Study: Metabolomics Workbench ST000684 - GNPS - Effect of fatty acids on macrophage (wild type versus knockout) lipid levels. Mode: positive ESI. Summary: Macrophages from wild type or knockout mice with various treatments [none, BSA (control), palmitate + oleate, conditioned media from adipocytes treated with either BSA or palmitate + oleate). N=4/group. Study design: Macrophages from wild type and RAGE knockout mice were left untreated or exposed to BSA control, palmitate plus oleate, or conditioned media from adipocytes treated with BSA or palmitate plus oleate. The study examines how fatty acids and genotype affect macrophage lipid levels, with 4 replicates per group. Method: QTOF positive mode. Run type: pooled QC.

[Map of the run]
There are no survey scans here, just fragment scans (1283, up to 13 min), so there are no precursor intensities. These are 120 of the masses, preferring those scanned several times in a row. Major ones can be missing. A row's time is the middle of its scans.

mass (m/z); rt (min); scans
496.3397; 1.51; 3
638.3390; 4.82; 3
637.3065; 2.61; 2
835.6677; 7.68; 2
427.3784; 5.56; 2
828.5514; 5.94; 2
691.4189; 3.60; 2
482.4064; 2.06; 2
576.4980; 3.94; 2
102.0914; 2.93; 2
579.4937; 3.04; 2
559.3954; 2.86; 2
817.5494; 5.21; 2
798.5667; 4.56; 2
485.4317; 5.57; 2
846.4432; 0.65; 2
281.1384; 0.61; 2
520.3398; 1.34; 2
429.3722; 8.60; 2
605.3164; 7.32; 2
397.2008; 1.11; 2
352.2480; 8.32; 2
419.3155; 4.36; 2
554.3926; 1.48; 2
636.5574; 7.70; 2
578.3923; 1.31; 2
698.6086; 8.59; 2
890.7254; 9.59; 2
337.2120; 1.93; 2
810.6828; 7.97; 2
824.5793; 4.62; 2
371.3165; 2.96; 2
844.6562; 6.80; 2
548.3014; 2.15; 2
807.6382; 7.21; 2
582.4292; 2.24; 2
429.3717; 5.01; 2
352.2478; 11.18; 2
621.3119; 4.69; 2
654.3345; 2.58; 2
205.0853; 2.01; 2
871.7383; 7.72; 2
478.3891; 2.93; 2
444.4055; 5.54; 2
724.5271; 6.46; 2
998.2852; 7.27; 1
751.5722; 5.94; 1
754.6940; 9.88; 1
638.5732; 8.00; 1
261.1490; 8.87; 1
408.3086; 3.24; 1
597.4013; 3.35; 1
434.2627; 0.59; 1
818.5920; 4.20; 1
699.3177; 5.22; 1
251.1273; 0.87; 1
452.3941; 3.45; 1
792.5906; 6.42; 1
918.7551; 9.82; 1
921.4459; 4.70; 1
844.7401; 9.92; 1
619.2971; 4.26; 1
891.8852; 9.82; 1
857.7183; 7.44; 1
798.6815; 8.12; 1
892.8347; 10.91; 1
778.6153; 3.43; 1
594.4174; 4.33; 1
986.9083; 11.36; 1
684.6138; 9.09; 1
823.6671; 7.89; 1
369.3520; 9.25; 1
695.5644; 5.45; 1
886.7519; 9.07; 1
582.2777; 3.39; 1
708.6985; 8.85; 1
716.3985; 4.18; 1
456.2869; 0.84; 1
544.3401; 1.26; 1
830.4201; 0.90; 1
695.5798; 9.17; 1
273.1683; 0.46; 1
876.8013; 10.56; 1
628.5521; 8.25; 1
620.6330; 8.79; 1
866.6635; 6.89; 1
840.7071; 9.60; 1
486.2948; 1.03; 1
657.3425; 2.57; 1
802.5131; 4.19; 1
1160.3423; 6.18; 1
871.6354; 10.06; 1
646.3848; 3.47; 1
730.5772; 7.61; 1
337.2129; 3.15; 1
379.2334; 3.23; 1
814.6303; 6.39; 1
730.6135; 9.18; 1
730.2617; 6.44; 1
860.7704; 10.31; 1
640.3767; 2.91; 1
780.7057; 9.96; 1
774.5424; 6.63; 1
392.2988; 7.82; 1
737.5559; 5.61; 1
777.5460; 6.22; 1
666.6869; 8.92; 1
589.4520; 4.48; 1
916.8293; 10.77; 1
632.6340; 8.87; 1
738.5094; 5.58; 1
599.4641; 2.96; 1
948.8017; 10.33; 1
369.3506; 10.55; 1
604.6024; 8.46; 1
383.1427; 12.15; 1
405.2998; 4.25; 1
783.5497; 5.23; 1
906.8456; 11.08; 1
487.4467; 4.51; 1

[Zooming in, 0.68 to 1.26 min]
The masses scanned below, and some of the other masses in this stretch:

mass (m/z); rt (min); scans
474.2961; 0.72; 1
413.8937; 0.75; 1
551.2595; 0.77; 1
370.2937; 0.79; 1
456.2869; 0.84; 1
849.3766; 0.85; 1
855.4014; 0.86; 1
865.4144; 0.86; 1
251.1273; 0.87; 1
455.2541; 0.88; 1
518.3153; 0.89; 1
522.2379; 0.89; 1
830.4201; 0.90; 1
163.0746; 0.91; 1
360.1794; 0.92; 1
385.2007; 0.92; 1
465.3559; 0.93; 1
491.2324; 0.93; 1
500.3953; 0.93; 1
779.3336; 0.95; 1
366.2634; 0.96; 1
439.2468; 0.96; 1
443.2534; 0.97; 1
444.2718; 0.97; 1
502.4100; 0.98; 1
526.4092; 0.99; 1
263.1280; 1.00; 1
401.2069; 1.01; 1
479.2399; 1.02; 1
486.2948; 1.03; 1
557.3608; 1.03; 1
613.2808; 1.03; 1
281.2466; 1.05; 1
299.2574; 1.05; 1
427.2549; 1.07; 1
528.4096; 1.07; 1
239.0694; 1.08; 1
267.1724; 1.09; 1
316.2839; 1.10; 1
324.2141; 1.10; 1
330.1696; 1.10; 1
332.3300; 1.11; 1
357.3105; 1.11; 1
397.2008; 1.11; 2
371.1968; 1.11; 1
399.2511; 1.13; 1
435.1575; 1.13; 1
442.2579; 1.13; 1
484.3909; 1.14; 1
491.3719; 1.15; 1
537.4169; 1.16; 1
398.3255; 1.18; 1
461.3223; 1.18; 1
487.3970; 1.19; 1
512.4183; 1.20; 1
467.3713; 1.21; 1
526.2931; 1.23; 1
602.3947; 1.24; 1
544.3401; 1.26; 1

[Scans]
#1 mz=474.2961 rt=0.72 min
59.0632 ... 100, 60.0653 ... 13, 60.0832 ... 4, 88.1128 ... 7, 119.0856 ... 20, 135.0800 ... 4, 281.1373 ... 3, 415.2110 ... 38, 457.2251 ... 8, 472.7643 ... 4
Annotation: Fragments with one fitting formula: 119.0856 C9H11+, 88.1128 C5H14N+.

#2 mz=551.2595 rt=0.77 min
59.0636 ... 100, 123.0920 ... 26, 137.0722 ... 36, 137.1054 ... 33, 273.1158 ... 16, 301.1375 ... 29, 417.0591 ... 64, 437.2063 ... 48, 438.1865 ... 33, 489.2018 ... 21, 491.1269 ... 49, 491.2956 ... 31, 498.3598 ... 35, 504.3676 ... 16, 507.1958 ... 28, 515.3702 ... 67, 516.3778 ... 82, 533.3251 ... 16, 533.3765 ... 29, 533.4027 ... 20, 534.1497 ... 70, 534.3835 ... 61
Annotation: Fragments with one fitting formula: 123.0920 C7H11N2+.

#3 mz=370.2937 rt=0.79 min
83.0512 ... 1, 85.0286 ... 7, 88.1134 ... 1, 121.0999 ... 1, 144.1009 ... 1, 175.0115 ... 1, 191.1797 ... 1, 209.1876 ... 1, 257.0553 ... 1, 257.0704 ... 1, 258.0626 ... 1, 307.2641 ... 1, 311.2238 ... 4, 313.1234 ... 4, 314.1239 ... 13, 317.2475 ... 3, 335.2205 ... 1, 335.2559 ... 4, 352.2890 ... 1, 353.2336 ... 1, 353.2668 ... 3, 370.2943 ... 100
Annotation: [M+H]+ of CAR 14:1, C21H39NO4 (rule-based lipid annotation).
Fragment ions:
m/z 370.2943 precursor
m/z 353.2668 C21H37O4+
m/z 335.2559 C21H35O3+
m/z 317.2475 C21H33O2+
m/z 307.2641 C20H35O2+
m/z 191.1797 C14H23+
m/z 144.1009 C7H14NO2+
m/z 85.0286 C4H5O2+

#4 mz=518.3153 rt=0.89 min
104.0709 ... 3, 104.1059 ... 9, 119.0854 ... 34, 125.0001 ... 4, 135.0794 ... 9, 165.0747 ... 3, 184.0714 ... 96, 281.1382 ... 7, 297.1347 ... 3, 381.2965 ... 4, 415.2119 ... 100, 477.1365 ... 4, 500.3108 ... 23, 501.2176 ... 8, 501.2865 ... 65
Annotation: Losses from the precursor: NH3 to 501.2865. Fragments with one fitting formula: 119.0854 C9H11+, 104.1059 C5H14NO+.

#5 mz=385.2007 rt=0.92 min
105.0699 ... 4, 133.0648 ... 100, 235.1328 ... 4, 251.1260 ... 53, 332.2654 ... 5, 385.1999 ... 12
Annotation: Composition C23H29O5+; not identified further.
Fragment ions:
m/z 385.1999 precursor
m/z 251.1260 C14H19O4+
m/z 133.0648 C9H9O+

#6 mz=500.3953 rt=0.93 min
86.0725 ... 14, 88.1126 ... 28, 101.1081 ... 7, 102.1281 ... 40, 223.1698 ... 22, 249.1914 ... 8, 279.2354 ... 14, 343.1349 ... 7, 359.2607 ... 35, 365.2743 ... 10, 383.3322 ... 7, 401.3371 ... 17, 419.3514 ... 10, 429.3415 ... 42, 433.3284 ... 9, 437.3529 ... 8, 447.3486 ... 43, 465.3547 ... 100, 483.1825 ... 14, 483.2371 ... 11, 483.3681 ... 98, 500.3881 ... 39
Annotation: Best ion formula, uncertain: C28H54NO6+.
Fragment ions:
m/z 500.3881 precursor
m/z 483.3681 C28H51O6+
m/z 465.3547 C28H49O5+
m/z 447.3486 C28H47O4+
m/z 433.3284 C27H45O4+
m/z 419.3514 C27H47O3+
m/z 383.3322 C27H43O+
m/z 223.1698 C14H23O2+
m/z 102.1281 C6H16N+
m/z 88.1126 C5H14N+

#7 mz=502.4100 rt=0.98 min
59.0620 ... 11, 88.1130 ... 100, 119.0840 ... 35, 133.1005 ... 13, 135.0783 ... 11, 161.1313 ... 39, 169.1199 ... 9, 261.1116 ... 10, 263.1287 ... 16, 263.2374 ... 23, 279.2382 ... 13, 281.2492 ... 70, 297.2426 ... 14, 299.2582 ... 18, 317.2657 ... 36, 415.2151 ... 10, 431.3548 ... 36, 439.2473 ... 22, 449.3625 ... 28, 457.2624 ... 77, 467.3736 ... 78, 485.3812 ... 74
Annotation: Losses from the precursor: NH3 to 485.3812, H2O + NH3 to 467.3736. Fragments with one fitting formula: 161.1313 C12H17+, 133.1005 C10H13+.

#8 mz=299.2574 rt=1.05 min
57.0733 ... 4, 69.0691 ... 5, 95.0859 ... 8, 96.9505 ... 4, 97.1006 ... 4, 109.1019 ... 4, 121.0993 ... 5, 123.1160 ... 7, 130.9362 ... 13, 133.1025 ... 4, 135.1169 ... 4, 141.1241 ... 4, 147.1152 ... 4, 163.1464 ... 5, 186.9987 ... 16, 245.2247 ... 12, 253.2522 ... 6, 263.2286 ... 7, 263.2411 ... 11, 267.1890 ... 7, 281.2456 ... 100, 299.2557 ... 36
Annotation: Likely formula C18H34O3 ([M+H]+, ion C18H35O3+). Likely class: Fatty Acyls.
Ranked candidates for C18H34O3 [M+H]+:
10-Oxooctadecanoic acid, CCCCCCCCC(=O)CCCCCCCCC(=O)O (0.16)
FA 18:1+1O, CCCCCCCCC1OC1CCCCCCCC(=O)O (0.07)
9-Oxooctadecanoic acid, CCCCCCCCCC(=O)CCCCCCCC(=O)O (0.04)
8-oxo-octadecanoic acid, CCCCCCCCCCC(=O)CCCCCCC(=O)O (0.04)
something else (0.69)
Fragment ions:
m/z 299.2557 precursor
m/z 281.2456 C18H33O2+
m/z 253.2522 C17H33O+
m/z 245.2247 C18H29+
m/z 123.1160 C9H15+
m/z 95.0859 C7H11+
m/z 69.0691 C5H9+

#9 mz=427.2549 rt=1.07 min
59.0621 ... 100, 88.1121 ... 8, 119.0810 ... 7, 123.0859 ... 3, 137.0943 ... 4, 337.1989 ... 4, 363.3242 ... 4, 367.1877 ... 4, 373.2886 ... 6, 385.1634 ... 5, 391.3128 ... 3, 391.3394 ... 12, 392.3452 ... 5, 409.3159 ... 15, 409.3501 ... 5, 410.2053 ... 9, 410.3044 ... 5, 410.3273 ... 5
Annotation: Fragments with one fitting formula: 119.0810 C4H11N2O2+, 88.1121 C5H14N+.

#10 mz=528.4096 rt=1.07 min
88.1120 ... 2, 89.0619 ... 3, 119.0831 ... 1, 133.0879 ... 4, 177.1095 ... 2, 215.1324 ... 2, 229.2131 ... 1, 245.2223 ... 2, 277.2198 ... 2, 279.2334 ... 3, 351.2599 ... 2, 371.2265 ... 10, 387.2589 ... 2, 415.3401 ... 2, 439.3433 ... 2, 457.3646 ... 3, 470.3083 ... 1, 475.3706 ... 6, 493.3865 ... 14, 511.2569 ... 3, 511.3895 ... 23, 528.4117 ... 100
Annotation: Best ion formula, uncertain: C26H58NO9+. A better scan would help confirm this.

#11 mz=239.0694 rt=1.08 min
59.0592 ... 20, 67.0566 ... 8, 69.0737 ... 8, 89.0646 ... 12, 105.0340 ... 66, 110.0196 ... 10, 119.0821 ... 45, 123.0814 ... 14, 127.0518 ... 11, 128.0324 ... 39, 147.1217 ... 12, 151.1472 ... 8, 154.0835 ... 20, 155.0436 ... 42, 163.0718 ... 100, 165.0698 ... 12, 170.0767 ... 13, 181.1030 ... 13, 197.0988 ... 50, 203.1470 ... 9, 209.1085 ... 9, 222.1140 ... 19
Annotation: Best ion formula, uncertain: C15H11O3+. The call may need more than this one scan.

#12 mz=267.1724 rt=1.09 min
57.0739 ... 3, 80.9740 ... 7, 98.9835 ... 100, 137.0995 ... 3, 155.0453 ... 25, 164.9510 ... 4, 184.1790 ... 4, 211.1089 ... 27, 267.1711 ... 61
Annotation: [M+H]+ of C12H27O4P, probably Tributyl phosphate, CCCCOP(=O)(OCCCC)OCCCC. Likely class: Organic phosphoric acids and derivatives. A better scan would help confirm this.
Ranked candidates for C12H27O4P [M+H]+:
Tributyl phosphate, CCCCOP(=O)(OCCCC)OCCCC (0.72)
Triisobutyl phosphate, CC(C)COP(=O)(OCC(C)C)OCC(C)C (0.05)
something else (0.23)
Fragment ions:
m/z 267.1711 precursor
m/z 211.1089 C8H20O4P+ (*OP(=O)(OCCCC)OCCCC)
m/z 98.9835 H4O4P+
m/z 80.9740 H2O3P+

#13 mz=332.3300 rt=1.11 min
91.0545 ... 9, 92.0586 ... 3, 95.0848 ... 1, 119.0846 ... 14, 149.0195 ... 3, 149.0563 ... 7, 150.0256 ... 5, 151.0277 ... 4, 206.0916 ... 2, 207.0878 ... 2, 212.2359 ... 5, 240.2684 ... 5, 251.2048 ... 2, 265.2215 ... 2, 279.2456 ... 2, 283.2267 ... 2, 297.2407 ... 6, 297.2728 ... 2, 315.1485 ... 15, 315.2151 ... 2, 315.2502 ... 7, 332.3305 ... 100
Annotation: Best ion formula, uncertain: C23H42N+.

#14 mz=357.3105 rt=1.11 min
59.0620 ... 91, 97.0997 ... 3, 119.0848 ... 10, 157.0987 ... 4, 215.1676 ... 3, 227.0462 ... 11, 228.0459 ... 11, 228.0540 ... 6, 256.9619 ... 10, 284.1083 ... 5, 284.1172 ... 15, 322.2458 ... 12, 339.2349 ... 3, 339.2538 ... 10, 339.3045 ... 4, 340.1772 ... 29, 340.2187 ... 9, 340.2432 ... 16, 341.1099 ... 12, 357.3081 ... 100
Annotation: Best ion formula, uncertain: C20H41N2O3+. This ion alone may not settle the call.

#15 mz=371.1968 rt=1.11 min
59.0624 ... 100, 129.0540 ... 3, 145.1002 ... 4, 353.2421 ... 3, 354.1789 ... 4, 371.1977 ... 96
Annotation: Composition C21H27N2O4+; not identified further. This ion alone may not settle the call.

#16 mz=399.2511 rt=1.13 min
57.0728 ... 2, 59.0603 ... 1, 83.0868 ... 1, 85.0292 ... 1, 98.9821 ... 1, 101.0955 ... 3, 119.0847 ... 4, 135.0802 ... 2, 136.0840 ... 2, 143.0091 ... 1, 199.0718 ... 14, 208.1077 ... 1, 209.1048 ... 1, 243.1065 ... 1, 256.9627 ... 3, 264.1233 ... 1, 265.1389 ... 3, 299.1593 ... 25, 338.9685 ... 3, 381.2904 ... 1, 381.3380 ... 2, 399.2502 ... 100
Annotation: Best ion formula, uncertain: C18H40O7P+.

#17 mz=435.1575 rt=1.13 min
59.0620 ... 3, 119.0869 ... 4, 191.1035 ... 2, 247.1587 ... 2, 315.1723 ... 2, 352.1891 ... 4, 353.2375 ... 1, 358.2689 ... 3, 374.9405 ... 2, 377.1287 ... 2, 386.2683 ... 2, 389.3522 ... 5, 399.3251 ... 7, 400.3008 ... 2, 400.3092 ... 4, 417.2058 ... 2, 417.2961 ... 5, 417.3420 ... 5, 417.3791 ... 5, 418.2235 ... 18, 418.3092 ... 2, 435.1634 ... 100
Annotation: No annotation.

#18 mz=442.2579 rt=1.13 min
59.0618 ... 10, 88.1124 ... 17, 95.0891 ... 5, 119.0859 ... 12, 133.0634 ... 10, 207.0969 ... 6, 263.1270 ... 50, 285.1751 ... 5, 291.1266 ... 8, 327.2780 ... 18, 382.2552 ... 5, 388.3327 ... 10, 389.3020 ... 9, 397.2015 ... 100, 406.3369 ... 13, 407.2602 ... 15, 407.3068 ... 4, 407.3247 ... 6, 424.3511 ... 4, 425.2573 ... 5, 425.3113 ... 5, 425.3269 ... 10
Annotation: Fragments with one fitting formula: 119.0859 C9H11+, 88.1124 C5H14N+.

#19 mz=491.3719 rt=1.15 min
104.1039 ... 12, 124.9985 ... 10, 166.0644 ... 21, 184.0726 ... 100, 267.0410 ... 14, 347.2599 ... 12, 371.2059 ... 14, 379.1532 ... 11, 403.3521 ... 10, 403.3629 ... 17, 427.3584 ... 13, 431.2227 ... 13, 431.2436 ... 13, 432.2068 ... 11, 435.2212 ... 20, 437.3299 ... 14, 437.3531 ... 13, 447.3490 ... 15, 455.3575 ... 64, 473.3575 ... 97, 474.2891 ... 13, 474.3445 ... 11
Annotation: Losses from the precursor: NH3 to 474.3445.

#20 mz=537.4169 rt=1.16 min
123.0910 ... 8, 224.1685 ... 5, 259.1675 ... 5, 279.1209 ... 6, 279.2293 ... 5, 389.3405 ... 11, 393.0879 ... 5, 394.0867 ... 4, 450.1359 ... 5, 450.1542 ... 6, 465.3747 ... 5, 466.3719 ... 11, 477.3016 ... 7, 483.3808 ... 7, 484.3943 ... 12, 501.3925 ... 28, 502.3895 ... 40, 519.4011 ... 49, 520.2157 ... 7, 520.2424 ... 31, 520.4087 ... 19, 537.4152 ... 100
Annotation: Best ion formula, uncertain: C32H57O6+. A better scan would help confirm this.

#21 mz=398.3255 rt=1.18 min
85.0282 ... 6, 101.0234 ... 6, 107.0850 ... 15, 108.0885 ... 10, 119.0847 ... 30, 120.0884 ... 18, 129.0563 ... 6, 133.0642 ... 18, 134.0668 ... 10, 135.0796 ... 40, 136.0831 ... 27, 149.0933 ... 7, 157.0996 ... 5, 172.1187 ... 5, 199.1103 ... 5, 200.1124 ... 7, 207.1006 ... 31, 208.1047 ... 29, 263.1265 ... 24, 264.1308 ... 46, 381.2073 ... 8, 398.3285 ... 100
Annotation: Best ion formula, uncertain: C23H44NO4+.

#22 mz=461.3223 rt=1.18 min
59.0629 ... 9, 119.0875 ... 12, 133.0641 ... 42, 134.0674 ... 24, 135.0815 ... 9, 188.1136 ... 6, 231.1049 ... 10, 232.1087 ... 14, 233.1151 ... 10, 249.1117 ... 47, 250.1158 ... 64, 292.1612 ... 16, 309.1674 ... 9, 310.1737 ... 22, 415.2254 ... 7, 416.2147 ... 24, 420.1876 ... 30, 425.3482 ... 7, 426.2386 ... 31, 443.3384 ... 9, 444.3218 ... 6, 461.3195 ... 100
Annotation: Candidate ion formulas, none certain: C23H45N2O7+ 0.08.

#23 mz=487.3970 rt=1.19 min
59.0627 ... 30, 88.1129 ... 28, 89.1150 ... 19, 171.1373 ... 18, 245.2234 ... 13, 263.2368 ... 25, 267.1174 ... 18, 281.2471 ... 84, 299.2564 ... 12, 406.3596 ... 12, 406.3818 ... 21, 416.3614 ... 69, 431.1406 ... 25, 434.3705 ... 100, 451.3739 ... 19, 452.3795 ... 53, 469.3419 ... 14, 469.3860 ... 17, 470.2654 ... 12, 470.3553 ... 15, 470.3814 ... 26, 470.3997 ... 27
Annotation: Losses from the precursor: H2O to 469.3860, 2 H2O to 451.3739.

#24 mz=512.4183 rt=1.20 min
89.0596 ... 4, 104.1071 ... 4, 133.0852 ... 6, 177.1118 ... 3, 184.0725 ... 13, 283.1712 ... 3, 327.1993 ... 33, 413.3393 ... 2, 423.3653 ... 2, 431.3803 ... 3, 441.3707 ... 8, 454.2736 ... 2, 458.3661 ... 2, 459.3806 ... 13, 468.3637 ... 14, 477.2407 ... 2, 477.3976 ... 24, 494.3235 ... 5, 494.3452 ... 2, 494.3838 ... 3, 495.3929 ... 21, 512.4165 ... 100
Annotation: Fragments with one fitting formula: 104.1071 C5H14NO+, 89.0596 C4H9O2+.

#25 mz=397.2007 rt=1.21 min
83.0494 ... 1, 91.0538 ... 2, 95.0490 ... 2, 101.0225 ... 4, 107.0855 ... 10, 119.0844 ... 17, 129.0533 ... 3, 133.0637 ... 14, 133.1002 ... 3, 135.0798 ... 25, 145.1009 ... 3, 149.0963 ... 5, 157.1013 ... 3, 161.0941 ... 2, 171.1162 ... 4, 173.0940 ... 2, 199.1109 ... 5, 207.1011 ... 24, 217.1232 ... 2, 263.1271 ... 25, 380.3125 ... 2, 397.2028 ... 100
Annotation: Best ion formula, uncertain: C24H29O5+.
Ranked candidates for C24H30O6 [M+H-H2O]+:
Dimethyldibenzylidene sorbitol, Cc1ccc(C2OC3COC(c4ccc(C)c(C)c4)OC3C(C(O)CO)O2)cc1C (0.10)
Cc1cc(C)cc(C2OC3COC(c4cc(C)cc(C)c4)OC3C(C(O)CO)O2)c1 (0.03)
something else (0.87)
Fragment ions:
m/z 397.2028 precursor
m/z 263.1271 C15H19O4+
m/z 207.1011 C12H15O3+
m/z 199.1109 C14H15O+
m/z 171.1162 C13H15+
m/z 157.1013 C12H13+
m/z 149.0963 C10H13O+
m/z 145.1009 C11H13+
m/z 135.0798 C9H11O+
m/z 133.1002 C10H13+
m/z 133.0637 C9H9O+
m/z 119.0844 C9H11+
m/z 107.0855 C8H11+
m/z 101.0225 C4H5O3+
m/z 95.0490 C6H7O+
m/z 91.0538 C7H7+
m/z 83.0494 C5H7O+

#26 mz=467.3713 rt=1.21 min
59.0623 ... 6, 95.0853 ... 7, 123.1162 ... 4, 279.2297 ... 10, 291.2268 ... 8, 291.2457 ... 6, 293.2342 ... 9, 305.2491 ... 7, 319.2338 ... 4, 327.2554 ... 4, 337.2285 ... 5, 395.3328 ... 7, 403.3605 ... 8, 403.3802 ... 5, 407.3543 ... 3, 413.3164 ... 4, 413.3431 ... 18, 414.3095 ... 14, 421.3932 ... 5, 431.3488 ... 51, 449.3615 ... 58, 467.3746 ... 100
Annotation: Losses from the precursor: H2O to 449.3615, 2 H2O to 431.3488. Fragments with one fitting formula: 123.1162 C9H15+, 95.0853 C7H11+.

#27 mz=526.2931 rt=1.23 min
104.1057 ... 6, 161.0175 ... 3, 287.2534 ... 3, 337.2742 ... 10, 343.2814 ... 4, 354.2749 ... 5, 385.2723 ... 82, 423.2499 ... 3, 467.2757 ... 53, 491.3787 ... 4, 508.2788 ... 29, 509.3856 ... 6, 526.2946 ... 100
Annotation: [M+H]+ of LPE 22:6, C27H44NO7P (rule-based lipid annotation). The chain is known only by its carbons and double bonds.
Fragment ions:
m/z 526.2946 precursor
m/z 508.2788 C27H43NO6P+
m/z 467.2757 C25H42NO5P+•
m/z 385.2723 C25H37O3+
m/z 337.2742 C21H37O3+

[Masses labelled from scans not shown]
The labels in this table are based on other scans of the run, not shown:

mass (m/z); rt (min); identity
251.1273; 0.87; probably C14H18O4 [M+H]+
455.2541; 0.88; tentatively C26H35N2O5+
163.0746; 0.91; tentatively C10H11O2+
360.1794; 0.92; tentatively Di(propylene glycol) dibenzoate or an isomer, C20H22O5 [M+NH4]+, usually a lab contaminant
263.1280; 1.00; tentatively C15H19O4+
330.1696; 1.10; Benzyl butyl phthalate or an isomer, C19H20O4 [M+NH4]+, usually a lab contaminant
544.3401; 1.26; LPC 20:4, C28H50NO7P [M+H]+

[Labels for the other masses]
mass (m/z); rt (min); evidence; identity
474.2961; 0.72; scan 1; unlabelled
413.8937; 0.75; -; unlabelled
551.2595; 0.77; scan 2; unlabelled
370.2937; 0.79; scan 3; CAR 14:1, C21H39NO4 [M+H]+
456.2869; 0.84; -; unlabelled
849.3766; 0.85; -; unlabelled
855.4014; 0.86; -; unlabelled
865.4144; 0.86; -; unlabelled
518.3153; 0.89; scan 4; unlabelled
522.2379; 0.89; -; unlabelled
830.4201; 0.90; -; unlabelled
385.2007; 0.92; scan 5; C23H29O5+
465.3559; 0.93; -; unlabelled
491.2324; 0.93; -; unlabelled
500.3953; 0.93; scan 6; tentatively C28H54NO6+
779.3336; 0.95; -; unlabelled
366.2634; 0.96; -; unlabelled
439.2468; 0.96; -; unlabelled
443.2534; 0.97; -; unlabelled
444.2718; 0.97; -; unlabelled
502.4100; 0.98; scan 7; unlabelled
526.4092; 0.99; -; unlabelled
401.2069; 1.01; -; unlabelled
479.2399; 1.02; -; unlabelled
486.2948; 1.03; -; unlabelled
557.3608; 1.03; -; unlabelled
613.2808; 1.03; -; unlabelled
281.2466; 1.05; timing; probably [M+H-H2O]+ of the molecule that gives 299.2574 (C18H34O3)
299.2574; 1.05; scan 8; probably C18H34O3 [M+H]+
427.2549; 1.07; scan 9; unlabelled
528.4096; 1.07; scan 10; tentatively C26H58NO9+
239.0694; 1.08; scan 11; tentatively C15H11O3+
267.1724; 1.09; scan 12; likely Tributyl phosphate, C12H27O4P [M+H]+, usually a lab contaminant
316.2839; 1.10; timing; probably [M+NH4]+ of the molecule that gives 299.2574 (C18H34O3)
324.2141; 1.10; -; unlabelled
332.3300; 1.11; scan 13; tentatively C23H42N+
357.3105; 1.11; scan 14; tentatively C20H41N2O3+
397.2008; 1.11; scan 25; tentatively C24H29O5+
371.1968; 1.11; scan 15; probably C21H27N2O4+
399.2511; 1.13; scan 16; tentatively C18H40O7P+
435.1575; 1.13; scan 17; unlabelled
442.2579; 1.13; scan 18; unlabelled
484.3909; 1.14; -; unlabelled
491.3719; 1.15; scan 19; unlabelled
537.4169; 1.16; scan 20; tentatively C32H57O6+
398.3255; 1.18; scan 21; tentatively C23H44NO4+
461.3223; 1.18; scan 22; unlabelled
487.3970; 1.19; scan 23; unlabelled
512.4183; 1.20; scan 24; unlabelled
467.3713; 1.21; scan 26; unlabelled
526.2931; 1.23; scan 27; LPE 22:6, C27H44NO7P [M+H]+
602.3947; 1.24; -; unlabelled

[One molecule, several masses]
- At 1.05 min, 3 masses probably come from one molecule, C18H34O3: 299.2574 [M+H]+, 316.2839 [M+NH4]+ and 281.2466 [M+H-H2O]+.